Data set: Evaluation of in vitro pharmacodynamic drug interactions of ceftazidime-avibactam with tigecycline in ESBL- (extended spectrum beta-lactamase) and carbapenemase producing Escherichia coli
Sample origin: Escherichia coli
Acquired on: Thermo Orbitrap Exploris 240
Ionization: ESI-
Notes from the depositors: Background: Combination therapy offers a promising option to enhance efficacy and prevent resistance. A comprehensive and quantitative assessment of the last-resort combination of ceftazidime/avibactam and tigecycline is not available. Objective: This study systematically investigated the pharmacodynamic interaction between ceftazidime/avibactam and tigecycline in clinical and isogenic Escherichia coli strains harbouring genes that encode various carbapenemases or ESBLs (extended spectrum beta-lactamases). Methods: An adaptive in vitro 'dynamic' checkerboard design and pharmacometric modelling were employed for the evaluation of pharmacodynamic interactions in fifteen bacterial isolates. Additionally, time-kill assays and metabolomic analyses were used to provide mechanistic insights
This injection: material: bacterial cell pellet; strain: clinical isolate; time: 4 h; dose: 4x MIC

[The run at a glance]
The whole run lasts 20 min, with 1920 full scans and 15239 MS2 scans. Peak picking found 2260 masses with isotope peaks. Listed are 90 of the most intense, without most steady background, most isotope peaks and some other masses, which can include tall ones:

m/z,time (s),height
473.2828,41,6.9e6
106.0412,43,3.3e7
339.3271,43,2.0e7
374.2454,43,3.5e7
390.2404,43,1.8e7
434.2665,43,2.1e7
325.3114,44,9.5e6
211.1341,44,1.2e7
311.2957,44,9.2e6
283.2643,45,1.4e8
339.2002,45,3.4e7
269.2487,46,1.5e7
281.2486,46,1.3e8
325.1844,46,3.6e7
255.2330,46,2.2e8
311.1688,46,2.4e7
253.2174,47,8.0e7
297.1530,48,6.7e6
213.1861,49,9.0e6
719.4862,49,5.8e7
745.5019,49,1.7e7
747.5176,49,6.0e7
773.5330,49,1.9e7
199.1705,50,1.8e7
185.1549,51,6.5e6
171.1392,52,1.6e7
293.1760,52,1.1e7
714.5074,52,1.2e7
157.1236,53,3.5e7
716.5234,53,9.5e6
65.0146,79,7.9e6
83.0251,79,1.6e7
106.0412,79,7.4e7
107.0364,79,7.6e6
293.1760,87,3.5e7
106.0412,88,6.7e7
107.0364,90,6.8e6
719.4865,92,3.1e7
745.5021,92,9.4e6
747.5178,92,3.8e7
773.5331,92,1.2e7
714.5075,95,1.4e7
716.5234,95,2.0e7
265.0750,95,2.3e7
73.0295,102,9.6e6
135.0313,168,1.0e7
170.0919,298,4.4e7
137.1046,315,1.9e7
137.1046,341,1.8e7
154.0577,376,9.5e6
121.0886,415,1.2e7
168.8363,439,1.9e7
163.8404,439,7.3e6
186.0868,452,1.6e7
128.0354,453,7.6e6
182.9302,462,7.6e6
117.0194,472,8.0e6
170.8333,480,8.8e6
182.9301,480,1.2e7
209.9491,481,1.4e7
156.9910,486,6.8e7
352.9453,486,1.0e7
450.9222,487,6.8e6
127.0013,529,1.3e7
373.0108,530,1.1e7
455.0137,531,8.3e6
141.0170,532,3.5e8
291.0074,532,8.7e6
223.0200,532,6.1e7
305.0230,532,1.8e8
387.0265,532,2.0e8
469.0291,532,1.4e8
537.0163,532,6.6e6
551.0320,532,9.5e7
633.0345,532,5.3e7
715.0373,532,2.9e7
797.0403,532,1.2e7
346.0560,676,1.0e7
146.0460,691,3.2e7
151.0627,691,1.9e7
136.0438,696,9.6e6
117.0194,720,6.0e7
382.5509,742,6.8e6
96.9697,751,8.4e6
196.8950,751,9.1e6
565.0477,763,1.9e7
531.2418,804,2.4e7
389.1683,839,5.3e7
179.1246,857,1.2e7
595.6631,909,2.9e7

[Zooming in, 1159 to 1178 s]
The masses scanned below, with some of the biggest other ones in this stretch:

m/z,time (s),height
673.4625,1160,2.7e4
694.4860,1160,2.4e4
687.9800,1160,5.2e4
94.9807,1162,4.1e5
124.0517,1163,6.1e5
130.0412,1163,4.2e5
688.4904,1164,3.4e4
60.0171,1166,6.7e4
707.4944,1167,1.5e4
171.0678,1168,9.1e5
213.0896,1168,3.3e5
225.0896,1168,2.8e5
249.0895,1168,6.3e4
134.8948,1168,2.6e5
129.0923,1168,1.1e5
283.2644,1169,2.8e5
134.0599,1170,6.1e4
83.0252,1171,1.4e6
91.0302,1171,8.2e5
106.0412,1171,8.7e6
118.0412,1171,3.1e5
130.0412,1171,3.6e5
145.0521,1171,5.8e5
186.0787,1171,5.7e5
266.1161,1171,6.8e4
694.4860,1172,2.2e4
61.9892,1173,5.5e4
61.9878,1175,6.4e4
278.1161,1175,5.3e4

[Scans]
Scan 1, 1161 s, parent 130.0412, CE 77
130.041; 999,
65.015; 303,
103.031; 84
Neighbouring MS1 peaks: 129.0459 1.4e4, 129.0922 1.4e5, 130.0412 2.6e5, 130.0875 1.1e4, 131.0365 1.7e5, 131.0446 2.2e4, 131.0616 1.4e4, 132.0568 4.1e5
Likely formula C7H5N3 ([M-H]-, ion C7H4N3-).
Fragment ions:
130.041 C7H4N3- precursor
65.015 C3HN2-

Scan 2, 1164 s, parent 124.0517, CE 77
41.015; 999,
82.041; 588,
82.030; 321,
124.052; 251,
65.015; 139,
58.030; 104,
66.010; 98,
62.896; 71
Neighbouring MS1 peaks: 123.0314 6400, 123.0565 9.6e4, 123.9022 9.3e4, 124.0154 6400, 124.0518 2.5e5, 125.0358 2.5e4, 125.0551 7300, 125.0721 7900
Ion formula C5H6N3O-; adduct and structure open.
Fragment ions:
124.052 C5H6N3O- precursor
82.041 C3H4N3-
82.030 C4H4NO-
65.015 C3HN2-
58.030 C2H4NO-

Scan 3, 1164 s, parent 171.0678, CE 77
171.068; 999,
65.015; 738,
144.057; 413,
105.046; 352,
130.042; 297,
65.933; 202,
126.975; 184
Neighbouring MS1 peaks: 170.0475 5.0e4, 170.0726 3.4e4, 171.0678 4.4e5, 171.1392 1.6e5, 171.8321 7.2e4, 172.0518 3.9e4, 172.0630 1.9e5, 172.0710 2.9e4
Likely formula C9H8N4 ([M-H]-, ion C9H7N4-).
Candidates for C9H8N4 [M-H]-, with the chance of each:
2,2-dimethylpropane-1,1,3,3-tetracarbonitrile, CC(C)(C(C#N)C#N)C(C#N)C#N (0.15)
2-ethylpropane-1,1,3,3-tetracarbonitrile, CCC(C(C#N)C#N)C(C#N)C#N (0.15)
none of these (0.70)
Fragment ions:
171.068 C9H7N4- precursor
144.057 C8H6N3-
130.042 C7H4N3-
105.046 C6H5N2-
65.015 C3HN2-

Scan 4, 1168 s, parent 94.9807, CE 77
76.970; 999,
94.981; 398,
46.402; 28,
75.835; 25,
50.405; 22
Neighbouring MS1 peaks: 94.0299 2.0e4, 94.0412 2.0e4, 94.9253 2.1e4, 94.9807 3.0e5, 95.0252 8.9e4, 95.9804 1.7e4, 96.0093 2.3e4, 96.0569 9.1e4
Ion formula CH3O3S-; adduct and structure open. A better scan would help confirm this.
Candidates for CH4O3S [M-H]-, with the chance of each:
Methanesulfonic acid, CS(=O)(=O)O (0.14)
C=S(=O)(O)O (0.03)
none of these (0.83)
Fragment ions:
94.981 CH3O3S- precursor
76.970 CHO2S-

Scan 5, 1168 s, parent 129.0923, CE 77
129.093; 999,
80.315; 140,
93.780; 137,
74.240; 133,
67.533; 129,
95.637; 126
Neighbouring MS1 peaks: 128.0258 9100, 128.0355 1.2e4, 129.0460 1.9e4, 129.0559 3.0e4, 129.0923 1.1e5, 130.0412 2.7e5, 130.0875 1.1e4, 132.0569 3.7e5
Ion formula C7H13O2-; adduct and structure open. A better scan would help confirm this.

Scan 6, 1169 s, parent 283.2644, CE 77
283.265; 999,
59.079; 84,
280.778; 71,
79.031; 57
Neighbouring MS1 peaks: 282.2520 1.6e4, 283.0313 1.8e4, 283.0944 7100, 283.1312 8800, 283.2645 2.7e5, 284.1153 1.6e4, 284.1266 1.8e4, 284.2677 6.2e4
Ion formula C18H35O2-; adduct and structure open.

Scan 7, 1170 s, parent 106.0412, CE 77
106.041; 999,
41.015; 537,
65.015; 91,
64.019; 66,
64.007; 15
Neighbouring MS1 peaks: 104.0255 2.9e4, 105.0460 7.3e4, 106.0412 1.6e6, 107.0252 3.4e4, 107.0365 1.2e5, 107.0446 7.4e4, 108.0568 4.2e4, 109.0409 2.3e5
Ion formula C5H4N3-; adduct and structure open.
Fragment ions:
106.041 C5H4N3- precursor
65.015 C3HN2-
64.019 C4H2N-

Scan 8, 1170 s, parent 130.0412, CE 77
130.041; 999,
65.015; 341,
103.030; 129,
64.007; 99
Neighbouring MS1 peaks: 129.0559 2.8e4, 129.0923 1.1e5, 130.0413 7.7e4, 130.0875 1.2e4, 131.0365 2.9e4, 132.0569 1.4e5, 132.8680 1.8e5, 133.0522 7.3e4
Likely formula C7H5N3 ([M-H]-, ion C7H4N3-).
Candidates for C7H5N3 [M-H]-, with the chance of each:
2-(1,3-dihydropyrrol-2-ylidene)propanedinitrile, N#CC(C#N)=C1CC=CN1 (0.21)
N#CC(C#N)n1cccc1 (in silico) (0.04)
none of these (0.75)
Fragment ions:
130.041 C7H4N3- precursor
65.015 C3HN2-
64.007 C3N2-•

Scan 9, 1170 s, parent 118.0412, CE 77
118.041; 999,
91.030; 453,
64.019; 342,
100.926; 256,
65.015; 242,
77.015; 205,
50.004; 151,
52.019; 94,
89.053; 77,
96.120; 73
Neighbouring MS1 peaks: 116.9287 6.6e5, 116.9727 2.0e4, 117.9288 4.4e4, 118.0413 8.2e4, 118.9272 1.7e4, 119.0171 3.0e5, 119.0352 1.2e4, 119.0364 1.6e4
Ion formula C6H4N3-; adduct and structure open.
Fragment ions:
118.041 C6H4N3- precursor
91.030 C5H3N2-
77.015 C4HN2-
65.015 C3HN2-
64.019 C4H2N-
52.019 C3H2N-
50.004 C3N-

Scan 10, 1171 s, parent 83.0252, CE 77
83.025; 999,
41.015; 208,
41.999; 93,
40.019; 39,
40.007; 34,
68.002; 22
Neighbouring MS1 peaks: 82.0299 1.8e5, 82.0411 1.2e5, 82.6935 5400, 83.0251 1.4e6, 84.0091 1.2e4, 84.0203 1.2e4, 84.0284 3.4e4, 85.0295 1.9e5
Likely formula C3H4N2O ([M-H]-, ion C3H3N2O-).
Candidates for C3H4N2O [M-H]-, with the chance of each:
N-cyanoacetamide, CC(=O)NC#N (0.31)
none of these (0.69)
Fragment ions:
83.025 C3H3N2O- precursor
68.002 C2N2O-•
41.999 CNO-
40.019 C2H2N-

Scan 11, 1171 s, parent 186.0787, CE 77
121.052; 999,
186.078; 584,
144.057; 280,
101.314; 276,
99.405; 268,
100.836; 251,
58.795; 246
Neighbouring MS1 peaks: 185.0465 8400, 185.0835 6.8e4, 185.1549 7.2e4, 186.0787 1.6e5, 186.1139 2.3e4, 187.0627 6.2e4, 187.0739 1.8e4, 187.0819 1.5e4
Likely formula C9H9N5 ([M-H]-, ion C9H8N5-).
Fragment ions:
186.078 C9H8N5- precursor
144.057 C8H6N3-
121.052 C5H5N4-

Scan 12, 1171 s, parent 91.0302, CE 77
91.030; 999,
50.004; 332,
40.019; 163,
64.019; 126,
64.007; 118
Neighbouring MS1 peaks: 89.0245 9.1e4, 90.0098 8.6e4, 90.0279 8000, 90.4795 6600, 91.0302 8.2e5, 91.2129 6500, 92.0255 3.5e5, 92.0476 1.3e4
Ion formula C5H3N2-; adduct and structure open.
Fragment ions:
91.030 C5H3N2- precursor
64.019 C4H2N-
64.007 C3N2-•
50.004 C3N-

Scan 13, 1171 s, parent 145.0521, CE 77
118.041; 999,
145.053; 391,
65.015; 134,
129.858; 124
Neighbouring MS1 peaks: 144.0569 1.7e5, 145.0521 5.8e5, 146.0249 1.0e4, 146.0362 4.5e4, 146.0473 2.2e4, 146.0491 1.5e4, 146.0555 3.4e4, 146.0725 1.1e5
Likely formula C7H6N4 ([M-H]-, ion C7H5N4-).
Candidates for C7H6N4 [M-H]-, with the chance of each:
3-(cyanomethyl)-5-methyl-1H-pyrazole-4-carbonitrile, Cc1[nH]nc(CC#N)c1C#N (0.06)
4,7-dihydropyrazolo[1,5-a]pyrimidine-6-carbonitrile, N#CC1=CNc2ccnn2C1 (0.03)
2-(1H-imidazol-2-yl)pyrazine, c1cnc(-c2ncc[nH]2)cn1 (0.03)
none of these (0.88)
Fragment ions:
145.053 C7H5N4- precursor
118.041 C6H4N3-
65.015 C3HN2-

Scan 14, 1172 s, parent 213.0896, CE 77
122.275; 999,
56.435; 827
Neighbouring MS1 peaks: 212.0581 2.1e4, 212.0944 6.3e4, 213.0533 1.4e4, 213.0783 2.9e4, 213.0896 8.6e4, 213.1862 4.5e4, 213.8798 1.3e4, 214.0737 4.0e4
Ion formula probably C10H9N6-. A better scan would help confirm this. Much of the strong signal is not assigned to this ion. The spectrum may be mixed.

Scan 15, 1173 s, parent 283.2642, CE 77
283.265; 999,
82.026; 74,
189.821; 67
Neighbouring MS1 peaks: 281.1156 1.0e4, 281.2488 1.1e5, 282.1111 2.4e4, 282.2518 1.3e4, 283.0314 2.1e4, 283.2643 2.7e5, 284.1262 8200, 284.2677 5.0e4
Ion formula C18H35O2-; adduct and structure open. A better scan would help confirm this.

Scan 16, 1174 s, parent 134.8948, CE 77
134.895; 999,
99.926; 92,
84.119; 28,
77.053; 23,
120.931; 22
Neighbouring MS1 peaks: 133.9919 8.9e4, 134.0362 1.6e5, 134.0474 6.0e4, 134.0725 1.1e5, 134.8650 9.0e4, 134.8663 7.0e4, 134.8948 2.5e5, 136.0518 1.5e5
Reads as inorganic or metal-containing ion. A better scan would help confirm this. The spectrum may be mixed.

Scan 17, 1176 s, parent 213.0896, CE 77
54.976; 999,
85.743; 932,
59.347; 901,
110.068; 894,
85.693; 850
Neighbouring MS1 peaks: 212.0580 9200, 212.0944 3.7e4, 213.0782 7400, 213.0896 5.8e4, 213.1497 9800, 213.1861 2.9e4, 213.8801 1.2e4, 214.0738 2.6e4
Ion formula C10H9N6-; adduct and structure open. A better scan would help confirm this. Much of the strong signal is not assigned to this ion.

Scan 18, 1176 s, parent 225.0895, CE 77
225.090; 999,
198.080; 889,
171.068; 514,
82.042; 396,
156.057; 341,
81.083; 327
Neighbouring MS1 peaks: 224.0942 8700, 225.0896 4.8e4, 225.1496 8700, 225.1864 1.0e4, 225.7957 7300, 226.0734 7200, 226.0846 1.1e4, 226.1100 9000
Likely formula C11H10N6 ([M-H]-, ion C11H9N6-).
Candidates for C11H10N6 [M-H]-, with the chance of each:
N#CCc1ccc(NN=C(C#N)C(=N)N)cc1 (0.09)
8-(3-aminophenyl)-7H-purin-6-amine, Nc1cccc(-c2nc3ncnc(N)c3[nH]2)c1 (0.03)
3-methyl-6-pyridin-4-yl-2H-pyrazolo[3,4-d]pyrimidin-4-amine, Cc1[nH]nc2nc(-c3ccncc3)nc(N)c12 (0.03)
none of these (0.85)
Fragment ions:
225.090 C11H9N6- precursor
171.068 C9H7N4-
156.057 C9H6N3-
82.042 C3H4N3-

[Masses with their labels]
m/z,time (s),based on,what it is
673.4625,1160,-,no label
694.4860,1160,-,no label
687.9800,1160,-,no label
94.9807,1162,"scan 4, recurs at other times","probably CH3O3S- (perhaps background, or a peak's tail)"
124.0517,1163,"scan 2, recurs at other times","C5H6N3O- (perhaps background, or a peak's tail)"
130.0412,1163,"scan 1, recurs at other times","probably C7H5N3 [M-H]- (perhaps background, or a peak's tail)"
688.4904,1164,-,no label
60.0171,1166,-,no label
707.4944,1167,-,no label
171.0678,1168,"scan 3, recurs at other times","probably C9H8N4 [M-H]- (perhaps background, or a peak's tail)"
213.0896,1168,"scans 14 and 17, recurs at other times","tentatively C10H9N6- (the spectrum may be mixed) (perhaps background, or a peak's tail)"
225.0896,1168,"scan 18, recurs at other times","probably C11H10N6 [M-H]- (perhaps background, or a peak's tail)"
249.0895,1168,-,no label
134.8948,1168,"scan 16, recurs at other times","probably an inorganic or metal-containing ion (perhaps background, or a peak's tail)"
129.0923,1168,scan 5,probably C7H13O2-
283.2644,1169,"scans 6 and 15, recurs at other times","probably C18H35O2- (perhaps background, or a peak's tail)"
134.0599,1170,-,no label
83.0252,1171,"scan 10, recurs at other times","probably C3H4N2O [M-H]- (perhaps background, or a peak's tail)"
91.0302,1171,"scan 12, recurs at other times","C5H3N2- (perhaps background, or a peak's tail)"
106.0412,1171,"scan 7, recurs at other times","C5H4N3- (perhaps background, or a peak's tail)"
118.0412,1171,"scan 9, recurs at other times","C6H4N3- (perhaps background, or a peak's tail)"
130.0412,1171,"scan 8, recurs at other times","probably C7H5N3 [M-H]- (perhaps background, or a peak's tail)"
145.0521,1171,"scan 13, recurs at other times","probably C7H6N4 [M-H]- (perhaps background, or a peak's tail)"
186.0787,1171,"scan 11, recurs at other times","probably C9H9N5 [M-H]- (perhaps background, or a peak's tail)"
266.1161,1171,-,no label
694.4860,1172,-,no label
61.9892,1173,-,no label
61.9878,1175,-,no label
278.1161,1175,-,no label